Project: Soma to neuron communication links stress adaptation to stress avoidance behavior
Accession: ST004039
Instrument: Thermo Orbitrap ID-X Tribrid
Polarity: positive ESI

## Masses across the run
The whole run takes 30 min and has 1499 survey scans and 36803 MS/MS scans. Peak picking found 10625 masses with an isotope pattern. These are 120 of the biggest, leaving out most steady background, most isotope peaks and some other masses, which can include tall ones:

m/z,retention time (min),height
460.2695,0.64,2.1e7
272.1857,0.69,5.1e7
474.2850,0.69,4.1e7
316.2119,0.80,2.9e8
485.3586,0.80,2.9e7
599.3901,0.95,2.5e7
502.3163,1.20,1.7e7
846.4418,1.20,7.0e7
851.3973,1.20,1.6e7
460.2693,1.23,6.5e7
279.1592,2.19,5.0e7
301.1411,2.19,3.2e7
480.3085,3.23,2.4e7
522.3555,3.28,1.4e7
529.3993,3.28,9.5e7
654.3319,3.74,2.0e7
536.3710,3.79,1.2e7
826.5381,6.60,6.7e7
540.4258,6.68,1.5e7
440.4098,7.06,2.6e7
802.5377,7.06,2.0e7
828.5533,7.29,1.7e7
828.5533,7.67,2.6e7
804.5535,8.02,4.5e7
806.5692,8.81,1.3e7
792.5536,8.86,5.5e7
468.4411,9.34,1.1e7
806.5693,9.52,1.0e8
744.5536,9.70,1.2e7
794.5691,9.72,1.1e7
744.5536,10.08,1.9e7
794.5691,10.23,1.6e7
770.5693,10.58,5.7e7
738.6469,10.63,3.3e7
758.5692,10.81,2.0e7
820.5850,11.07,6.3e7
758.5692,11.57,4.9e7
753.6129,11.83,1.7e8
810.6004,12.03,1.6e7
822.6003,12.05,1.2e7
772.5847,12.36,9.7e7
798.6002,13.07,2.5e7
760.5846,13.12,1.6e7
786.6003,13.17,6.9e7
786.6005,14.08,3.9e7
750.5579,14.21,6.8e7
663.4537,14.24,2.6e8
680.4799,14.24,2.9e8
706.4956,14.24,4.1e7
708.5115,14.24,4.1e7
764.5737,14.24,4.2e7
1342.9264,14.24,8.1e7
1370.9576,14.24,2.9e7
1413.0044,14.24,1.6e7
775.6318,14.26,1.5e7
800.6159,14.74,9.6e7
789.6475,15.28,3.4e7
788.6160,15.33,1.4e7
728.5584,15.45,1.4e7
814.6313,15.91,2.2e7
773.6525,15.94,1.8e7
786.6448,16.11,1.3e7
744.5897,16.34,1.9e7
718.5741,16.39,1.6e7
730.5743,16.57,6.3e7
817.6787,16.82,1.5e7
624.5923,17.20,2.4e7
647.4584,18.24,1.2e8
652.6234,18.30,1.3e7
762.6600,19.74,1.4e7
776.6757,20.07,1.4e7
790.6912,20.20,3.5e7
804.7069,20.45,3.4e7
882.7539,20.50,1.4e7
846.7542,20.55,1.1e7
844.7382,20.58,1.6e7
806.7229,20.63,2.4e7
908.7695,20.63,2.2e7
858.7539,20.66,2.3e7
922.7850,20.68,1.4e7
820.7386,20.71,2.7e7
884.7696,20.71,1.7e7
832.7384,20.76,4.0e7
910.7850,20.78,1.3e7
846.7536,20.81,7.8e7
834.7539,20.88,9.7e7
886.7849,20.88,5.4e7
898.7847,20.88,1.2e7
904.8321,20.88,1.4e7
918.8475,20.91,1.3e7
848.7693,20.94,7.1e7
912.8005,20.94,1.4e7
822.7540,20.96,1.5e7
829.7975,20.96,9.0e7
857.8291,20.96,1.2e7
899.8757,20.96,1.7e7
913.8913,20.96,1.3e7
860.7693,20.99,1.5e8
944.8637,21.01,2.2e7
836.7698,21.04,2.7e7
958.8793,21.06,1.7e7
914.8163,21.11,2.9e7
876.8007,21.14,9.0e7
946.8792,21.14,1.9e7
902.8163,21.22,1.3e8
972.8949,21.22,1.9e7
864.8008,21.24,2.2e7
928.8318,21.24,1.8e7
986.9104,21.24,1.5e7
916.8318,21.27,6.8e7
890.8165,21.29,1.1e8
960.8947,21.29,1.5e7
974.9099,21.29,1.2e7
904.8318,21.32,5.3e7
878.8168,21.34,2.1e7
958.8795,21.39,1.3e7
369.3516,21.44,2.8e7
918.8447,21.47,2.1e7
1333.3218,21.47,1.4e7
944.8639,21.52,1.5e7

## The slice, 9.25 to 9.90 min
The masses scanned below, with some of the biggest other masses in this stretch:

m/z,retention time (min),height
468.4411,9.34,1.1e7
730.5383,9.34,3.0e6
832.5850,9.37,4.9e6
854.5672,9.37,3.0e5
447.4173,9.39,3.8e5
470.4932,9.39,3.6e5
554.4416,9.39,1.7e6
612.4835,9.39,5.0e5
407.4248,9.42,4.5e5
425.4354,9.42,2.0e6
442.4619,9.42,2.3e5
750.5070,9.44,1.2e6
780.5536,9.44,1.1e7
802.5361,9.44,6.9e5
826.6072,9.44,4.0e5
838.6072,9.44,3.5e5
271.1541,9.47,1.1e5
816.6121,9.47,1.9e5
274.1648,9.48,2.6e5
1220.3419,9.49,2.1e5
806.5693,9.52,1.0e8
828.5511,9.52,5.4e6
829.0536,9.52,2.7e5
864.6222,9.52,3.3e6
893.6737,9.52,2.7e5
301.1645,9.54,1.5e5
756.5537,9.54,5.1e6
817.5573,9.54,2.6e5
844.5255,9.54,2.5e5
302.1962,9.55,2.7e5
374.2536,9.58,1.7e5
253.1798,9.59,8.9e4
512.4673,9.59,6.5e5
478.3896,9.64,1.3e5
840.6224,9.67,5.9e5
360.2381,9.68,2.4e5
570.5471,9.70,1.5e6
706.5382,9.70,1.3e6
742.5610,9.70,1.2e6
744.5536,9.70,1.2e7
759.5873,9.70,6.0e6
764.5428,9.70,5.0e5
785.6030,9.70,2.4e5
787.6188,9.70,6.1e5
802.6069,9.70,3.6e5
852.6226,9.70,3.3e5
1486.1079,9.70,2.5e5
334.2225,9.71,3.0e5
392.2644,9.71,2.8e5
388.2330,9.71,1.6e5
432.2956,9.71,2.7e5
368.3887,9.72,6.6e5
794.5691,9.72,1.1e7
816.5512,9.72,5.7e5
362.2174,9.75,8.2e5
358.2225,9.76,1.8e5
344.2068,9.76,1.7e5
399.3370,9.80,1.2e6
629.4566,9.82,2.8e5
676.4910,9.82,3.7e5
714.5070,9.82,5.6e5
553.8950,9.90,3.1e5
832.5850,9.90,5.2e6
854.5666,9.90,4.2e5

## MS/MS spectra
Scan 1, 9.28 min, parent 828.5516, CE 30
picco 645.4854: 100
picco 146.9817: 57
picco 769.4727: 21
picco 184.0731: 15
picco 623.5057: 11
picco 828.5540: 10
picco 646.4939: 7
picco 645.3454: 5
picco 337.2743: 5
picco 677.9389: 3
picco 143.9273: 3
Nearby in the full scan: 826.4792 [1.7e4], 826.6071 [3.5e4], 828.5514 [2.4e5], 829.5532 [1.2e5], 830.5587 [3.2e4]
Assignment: Likely formula C46H80NO8P ([M+Na]+, ion C46H80NNaO8P+).
Peaks: m/z 146.9817 C2H5NaO4P+; m/z 623.5057 C44H65NO+•; m/z 828.5540 C46H80NNaO8P+ precursor

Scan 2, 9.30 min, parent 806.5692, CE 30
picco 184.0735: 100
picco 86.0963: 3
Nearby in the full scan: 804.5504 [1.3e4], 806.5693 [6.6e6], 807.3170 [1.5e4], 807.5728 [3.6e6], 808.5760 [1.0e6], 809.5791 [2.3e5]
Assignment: Comes out with scan 1, and the two masses fit one molecule, C46H80NO8P, as [M+Na]+ there and [M+H]+ here. Lipid PC 38:6 (C46H80NO8P, [M+H]+); chains and positions are not fixed.
Peaks: m/z 184.0735 C5H15NO4P+

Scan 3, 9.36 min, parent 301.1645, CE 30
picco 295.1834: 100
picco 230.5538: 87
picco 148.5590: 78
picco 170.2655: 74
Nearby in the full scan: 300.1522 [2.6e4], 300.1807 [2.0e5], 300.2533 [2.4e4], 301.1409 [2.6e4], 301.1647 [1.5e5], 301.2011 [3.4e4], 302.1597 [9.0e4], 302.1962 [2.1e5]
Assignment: Tentative composition C15H25O6+. Another ion of the same compound would help confirm this. Much of the strong signal is not assigned to this ion.

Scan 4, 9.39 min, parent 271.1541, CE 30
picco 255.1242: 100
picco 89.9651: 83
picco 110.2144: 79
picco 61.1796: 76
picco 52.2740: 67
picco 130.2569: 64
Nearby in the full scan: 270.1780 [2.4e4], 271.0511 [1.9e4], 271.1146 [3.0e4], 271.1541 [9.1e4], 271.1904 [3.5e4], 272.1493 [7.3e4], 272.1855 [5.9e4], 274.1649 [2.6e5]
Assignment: Tentative composition C14H23O5+. Another ion of the same compound would help confirm this. Much of the strong signal is not assigned to this ion.

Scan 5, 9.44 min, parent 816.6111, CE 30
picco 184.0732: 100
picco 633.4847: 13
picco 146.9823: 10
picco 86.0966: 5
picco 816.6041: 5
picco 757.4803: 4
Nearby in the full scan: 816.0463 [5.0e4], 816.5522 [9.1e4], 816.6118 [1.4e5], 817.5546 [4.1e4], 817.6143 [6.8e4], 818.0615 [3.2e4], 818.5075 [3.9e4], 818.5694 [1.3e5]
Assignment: Tentative composition C45H87NO9P+. Class: Glycerophospholipids. A better scan would help confirm this. The spectrum may be mixed.
Peaks: m/z 86.0966 C5H12N+; m/z 184.0732 C5H15NO4P+; m/z 633.4847 C35H70O7P+; m/z 816.6041 C45H87NO9P+ precursor

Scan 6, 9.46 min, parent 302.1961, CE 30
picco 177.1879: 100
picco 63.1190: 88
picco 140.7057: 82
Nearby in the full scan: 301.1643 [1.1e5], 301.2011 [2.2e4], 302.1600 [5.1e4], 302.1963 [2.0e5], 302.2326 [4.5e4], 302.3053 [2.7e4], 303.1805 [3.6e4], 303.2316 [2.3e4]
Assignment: Tentative composition C15H28NO5+. A better scan would help confirm this. Much of the strong signal is not assigned to this ion.

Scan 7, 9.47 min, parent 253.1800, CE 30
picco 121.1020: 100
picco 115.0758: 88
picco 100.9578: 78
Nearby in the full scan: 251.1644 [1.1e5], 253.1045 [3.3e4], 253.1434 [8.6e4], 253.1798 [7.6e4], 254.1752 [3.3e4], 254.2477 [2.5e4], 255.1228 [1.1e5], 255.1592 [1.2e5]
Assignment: Tentative composition C15H25O3+. A better scan would help confirm this. The spectrum may be mixed.

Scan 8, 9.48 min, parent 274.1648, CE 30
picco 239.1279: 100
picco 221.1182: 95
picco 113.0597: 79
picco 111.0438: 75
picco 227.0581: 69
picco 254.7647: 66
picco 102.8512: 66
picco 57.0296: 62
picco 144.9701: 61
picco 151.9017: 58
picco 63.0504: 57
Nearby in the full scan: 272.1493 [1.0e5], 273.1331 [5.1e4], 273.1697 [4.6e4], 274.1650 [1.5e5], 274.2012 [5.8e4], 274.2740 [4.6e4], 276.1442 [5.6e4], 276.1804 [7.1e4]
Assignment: Composition C13H24NO5+; not identified further. A better scan would help confirm this.

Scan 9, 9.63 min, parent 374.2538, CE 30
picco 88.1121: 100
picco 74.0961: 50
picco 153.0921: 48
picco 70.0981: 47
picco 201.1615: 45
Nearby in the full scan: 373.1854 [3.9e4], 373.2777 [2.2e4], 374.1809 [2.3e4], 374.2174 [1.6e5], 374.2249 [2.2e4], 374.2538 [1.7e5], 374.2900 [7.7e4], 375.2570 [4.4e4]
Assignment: Tentative composition C19H36NO6+. A better scan would help confirm this. The spectrum may be mixed.
Peaks: m/z 74.0961 C4H12N+; m/z 88.1121 C5H14N+

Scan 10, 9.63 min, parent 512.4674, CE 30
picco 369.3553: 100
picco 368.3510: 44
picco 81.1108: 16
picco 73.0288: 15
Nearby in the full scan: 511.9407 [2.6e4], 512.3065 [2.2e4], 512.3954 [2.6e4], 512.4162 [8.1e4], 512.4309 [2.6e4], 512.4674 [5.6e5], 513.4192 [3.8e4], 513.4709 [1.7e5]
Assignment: Tentative composition C31H62NO4+. A better scan would help confirm this. Much of the strong signal is not assigned to this ion.

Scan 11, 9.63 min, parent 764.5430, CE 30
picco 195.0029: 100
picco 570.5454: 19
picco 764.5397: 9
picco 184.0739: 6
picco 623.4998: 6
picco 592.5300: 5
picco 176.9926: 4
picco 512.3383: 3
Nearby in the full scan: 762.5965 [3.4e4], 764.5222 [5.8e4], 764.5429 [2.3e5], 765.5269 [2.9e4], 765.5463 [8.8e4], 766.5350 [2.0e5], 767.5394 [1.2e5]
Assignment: Tentative composition C40H79NO10P+. A better scan would help confirm this.

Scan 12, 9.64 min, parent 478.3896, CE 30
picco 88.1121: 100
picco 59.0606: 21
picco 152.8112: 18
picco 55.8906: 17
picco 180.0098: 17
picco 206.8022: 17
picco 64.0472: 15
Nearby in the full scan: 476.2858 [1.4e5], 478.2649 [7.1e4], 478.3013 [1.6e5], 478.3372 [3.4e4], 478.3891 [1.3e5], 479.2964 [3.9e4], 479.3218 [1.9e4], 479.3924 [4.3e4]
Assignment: Tentative composition C29H52NO4+. A better scan would help confirm this. The spectrum may be mixed.

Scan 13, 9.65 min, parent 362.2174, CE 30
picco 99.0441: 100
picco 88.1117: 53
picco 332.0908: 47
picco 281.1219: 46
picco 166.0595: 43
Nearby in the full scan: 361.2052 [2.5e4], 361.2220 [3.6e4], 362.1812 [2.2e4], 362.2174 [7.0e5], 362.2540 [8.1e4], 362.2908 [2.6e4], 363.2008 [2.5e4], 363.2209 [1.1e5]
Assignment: Tentative composition C17H32NO7+. A better scan would help confirm this.
Peaks: m/z 99.0441 C5H7O2+

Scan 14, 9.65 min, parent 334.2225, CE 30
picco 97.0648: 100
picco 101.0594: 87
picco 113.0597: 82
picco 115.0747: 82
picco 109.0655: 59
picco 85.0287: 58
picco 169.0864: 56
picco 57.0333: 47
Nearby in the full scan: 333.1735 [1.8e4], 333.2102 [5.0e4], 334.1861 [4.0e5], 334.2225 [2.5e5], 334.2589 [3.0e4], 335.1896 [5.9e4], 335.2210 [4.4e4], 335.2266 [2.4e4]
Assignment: Likely formula C16H28O6 ([M+NH4]+, ion C16H32NO6+). The spectrum may be mixed.
Peaks: m/z 57.0333 C3H5O+; m/z 85.0287 C4H5O2+; m/z 97.0648 C6H9O+; m/z 101.0594 C5H9O2+; m/z 109.0655 C7H9O+; m/z 113.0597 C6H9O2+; m/z 115.0747 C6H11O2+; m/z 169.0864 C9H13O3+

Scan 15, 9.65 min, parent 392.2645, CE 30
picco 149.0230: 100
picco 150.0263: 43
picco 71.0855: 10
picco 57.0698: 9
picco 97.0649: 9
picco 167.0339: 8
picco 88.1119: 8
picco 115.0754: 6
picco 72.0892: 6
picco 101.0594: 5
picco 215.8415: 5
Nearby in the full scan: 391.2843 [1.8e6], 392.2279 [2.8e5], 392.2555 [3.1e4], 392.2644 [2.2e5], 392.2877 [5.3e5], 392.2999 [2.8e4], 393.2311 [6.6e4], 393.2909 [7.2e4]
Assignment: Tentative composition C19H38NO7+. Another ion of the same compound would help confirm this. The spectrum may be mixed.
Peaks: m/z 57.0698 C4H9+; m/z 71.0855 C5H11+; m/z 88.1119 C5H14N+; m/z 97.0649 C6H9O+; m/z 101.0594 C5H9O2+; m/z 115.0754 C6H11O2+; m/z 149.0230 C8H5O3+; m/z 167.0339 C8H7O4+

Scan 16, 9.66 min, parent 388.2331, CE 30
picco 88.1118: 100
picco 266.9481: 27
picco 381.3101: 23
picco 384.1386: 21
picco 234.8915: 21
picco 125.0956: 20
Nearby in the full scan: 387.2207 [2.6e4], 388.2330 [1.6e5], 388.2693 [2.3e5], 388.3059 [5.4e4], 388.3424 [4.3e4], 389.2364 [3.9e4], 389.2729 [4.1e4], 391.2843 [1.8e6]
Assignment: Tentative composition C19H34NO7+. Another ion of the same compound would help confirm this. The spectrum may be mixed.
Peaks: m/z 88.1118 C5H14N+; m/z 125.0956 C8H13O+

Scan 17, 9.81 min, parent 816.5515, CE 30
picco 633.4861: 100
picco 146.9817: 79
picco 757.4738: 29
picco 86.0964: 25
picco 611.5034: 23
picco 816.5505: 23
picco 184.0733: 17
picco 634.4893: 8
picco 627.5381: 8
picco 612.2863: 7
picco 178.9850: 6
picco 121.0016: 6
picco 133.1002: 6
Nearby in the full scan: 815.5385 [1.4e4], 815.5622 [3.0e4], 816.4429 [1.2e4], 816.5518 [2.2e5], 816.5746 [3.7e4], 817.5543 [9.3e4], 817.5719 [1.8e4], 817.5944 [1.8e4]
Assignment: Likely formula C45H80NO8P ([M+Na]+, ion C45H80NNaO8P+).
Peaks: m/z 86.0964 C5H12N+; m/z 121.0016 CH7NaO3P+; m/z 133.1002 C10H13+; m/z 146.9817 C2H5NaO4P+; m/z 611.5034 C40H67O4+; m/z 816.5505 C45H80NNaO8P+ precursor

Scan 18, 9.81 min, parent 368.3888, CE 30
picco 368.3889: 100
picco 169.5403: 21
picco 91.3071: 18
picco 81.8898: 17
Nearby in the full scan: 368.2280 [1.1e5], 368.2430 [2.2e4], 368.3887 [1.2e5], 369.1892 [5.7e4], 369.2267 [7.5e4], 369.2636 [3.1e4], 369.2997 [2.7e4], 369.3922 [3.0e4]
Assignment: Tentative composition C24H50NO+. A better scan would help confirm this. The spectrum may be mixed.

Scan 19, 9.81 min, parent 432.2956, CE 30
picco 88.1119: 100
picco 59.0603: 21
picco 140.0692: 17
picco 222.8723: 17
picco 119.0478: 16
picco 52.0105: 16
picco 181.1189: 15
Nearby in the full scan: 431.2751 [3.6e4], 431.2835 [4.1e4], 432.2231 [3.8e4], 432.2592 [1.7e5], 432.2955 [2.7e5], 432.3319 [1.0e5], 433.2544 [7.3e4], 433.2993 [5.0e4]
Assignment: Tentative composition C22H42NO7+. A better scan would help confirm this. The spectrum may be mixed.

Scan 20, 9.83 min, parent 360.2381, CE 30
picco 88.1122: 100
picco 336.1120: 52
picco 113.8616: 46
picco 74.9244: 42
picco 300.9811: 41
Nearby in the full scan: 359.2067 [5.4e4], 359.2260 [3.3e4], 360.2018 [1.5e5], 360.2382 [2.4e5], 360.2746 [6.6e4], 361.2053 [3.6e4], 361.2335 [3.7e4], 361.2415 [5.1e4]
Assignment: Tentative composition C18H34NO6+. A better scan would help confirm this. Much of the strong signal is not assigned to this ion. The spectrum may be mixed.

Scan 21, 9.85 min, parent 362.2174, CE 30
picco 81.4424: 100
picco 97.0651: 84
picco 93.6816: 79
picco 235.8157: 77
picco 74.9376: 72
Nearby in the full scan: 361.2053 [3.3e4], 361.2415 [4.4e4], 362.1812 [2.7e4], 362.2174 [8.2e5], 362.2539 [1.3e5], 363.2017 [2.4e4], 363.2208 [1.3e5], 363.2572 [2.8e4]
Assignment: Tentative composition C17H32NO7+. A better scan would help confirm this. Much of the strong signal is not assigned to this ion.

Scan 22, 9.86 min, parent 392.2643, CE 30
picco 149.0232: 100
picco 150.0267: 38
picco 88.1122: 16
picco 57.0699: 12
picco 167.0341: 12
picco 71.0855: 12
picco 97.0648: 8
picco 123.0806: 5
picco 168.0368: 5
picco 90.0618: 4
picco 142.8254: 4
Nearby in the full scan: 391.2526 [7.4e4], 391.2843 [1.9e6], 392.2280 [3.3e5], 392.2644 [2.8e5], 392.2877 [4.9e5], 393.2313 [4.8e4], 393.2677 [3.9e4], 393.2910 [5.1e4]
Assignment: Tentative composition C19H38NO7+. Another ion of the same compound would help confirm this. The spectrum may be mixed.
Peaks: m/z 57.0699 C4H9+; m/z 71.0855 C5H11+; m/z 88.1122 C5H14N+; m/z 97.0648 C6H9O+; m/z 123.0806 C8H11O+; m/z 149.0232 C8H5O3+; m/z 167.0341 C8H7O4+

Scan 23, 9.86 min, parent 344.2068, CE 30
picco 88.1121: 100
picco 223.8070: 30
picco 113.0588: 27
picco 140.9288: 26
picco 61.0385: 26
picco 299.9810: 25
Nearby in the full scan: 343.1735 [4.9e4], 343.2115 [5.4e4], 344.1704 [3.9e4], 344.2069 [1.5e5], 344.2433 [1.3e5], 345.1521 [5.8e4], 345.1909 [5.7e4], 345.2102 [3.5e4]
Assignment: Tentative composition C17H30NO6+. Another ion of the same compound would help confirm this. The spectrum may be mixed.
Peaks: m/z 88.1121 C5H14N+; m/z 113.0588 C6H9O2+

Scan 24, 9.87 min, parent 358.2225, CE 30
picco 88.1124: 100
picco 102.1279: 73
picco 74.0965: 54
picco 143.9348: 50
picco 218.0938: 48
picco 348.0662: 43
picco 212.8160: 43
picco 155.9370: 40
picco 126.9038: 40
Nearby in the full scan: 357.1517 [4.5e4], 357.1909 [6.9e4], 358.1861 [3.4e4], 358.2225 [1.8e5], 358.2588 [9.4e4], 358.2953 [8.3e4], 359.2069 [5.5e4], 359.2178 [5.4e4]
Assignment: Tentative composition C18H32NO6+. Another ion of the same compound would help confirm this. Much of the strong signal is not assigned to this ion. The spectrum may be mixed.

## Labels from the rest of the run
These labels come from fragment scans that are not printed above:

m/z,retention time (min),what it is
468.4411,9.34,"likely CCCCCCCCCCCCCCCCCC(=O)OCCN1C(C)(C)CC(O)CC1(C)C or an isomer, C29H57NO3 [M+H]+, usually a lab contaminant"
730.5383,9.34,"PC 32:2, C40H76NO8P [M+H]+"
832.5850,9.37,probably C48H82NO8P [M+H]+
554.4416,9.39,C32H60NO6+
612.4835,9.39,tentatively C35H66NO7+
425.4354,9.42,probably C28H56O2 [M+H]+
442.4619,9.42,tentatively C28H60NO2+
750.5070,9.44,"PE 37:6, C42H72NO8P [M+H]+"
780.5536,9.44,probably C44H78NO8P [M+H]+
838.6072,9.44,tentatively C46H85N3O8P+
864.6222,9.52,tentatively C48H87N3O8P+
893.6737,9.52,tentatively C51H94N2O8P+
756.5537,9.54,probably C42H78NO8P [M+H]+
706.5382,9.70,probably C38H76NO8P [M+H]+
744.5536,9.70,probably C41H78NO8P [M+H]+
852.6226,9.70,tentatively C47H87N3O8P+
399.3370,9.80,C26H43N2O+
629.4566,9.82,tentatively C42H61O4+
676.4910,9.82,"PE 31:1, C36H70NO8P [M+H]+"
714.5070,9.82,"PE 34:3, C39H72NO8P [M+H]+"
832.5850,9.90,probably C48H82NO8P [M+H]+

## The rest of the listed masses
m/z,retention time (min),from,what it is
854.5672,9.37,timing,probably [M+Na]+ of the molecule that gives 832.5850 (C48H82NO8P)
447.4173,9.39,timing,probably [M+Na]+ of the molecule that gives 425.4354 (C28H56O2)
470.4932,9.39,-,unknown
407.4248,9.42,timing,probably [M+H-H2O]+ of the molecule that gives 425.4354 (C28H56O2)
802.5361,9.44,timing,probably [M+Na]+ of the molecule that gives 780.5536 (C44H78NO8P)
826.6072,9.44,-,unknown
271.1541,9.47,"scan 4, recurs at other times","tentatively C14H23O5+ (the spectrum may be mixed) (perhaps background, or a peak's tail)"
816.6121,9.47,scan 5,tentatively C45H87NO9P+ (the spectrum may be mixed)
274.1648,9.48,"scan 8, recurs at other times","probably C13H24NO5+ (perhaps background, or a peak's tail)"
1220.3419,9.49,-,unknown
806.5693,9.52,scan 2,"PC 38:6, C46H80NO8P [M+H]+"
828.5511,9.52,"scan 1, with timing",probably [M+Na]+ of the molecule that gives 806.5693 (PC 38:6)
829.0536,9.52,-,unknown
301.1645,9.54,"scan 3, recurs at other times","tentatively C15H25O6+ (the spectrum may be mixed) (perhaps background, or a peak's tail)"
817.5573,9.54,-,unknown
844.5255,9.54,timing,probably [M+K]+ of the molecule that gives 806.5693 (PC 38:6)
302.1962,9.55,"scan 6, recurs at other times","tentatively C15H28NO5+ (the spectrum may be mixed) (perhaps background, or a peak's tail)"
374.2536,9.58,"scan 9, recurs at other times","tentatively C19H36NO6+ (the spectrum may be mixed) (perhaps background, or a peak's tail)"
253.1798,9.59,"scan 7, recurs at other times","tentatively C15H25O3+ (the spectrum may be mixed) (perhaps background, or a peak's tail)"
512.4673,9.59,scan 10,tentatively C31H62NO4+ (the spectrum may be mixed)
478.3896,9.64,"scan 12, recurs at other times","tentatively C29H52NO4+ (the spectrum may be mixed) (perhaps background, or a peak's tail)"
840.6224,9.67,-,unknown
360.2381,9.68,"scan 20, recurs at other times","tentatively C18H34NO6+ (the spectrum may be mixed) (perhaps background, or a peak's tail)"
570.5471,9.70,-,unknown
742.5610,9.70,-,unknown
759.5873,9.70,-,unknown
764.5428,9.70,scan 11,tentatively C40H79NO10P+
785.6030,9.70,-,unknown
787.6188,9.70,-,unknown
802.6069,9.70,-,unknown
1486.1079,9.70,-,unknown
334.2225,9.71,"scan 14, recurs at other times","probably C16H28O6 [M+NH4]+ (the spectrum may be mixed) (perhaps background, or a peak's tail)"
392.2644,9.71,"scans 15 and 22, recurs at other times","tentatively C19H38NO7+ (the spectrum may be mixed) (perhaps background, or a peak's tail)"
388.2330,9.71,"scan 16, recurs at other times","tentatively C19H34NO7+ (the spectrum may be mixed) (perhaps background, or a peak's tail)"
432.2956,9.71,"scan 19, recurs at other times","tentatively C22H42NO7+ (the spectrum may be mixed) (perhaps background, or a peak's tail)"
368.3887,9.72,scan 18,tentatively C24H50NO+ (the spectrum may be mixed)
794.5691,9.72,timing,probably [M+H]+ of the molecule that gives 816.5512 (C45H80NO8P)
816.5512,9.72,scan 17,probably C45H80NO8P [M+Na]+
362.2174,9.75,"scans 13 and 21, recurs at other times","tentatively C17H32NO7+ (perhaps background, or a peak's tail)"
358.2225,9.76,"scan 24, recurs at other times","tentatively C18H32NO6+ (the spectrum may be mixed) (perhaps background, or a peak's tail)"
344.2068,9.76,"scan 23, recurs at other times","tentatively C17H30NO6+ (the spectrum may be mixed) (perhaps background, or a peak's tail)"
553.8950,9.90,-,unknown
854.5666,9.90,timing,probably [M+Na]+ of the molecule that gives 832.5850 (C48H82NO8P)

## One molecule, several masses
- At 9.37 min, 2 masses probably come from one molecule, C48H82NO8P: 832.5850 [M+H]+ and 854.5672 [M+Na]+.
- At 9.42 min, 3 masses probably come from one molecule, C28H56O2: 425.4354 [M+H]+, 447.4173 [M+Na]+ and 407.4248 [M+H-H2O]+.
- At 9.44 min, 2 masses probably come from one molecule, C44H78NO8P: 780.5536 [M+H]+ and 802.5361 [M+Na]+.
- At 9.52 min, 3 masses probably come from one molecule, PC 38:6 (C46H80NO8P): 806.5693 [M+H]+, 828.5511 [M+Na]+ and 844.5255 [M+K]+.
- At 9.72 min, 2 masses probably come from one molecule, C45H80NO8P: 816.5512 [M+Na]+ and 794.5691 [M+H]+.
- At 9.90 min, 2 masses probably come from one molecule, C48H82NO8P: 832.5850 [M+H]+ and 854.5666 [M+Na]+.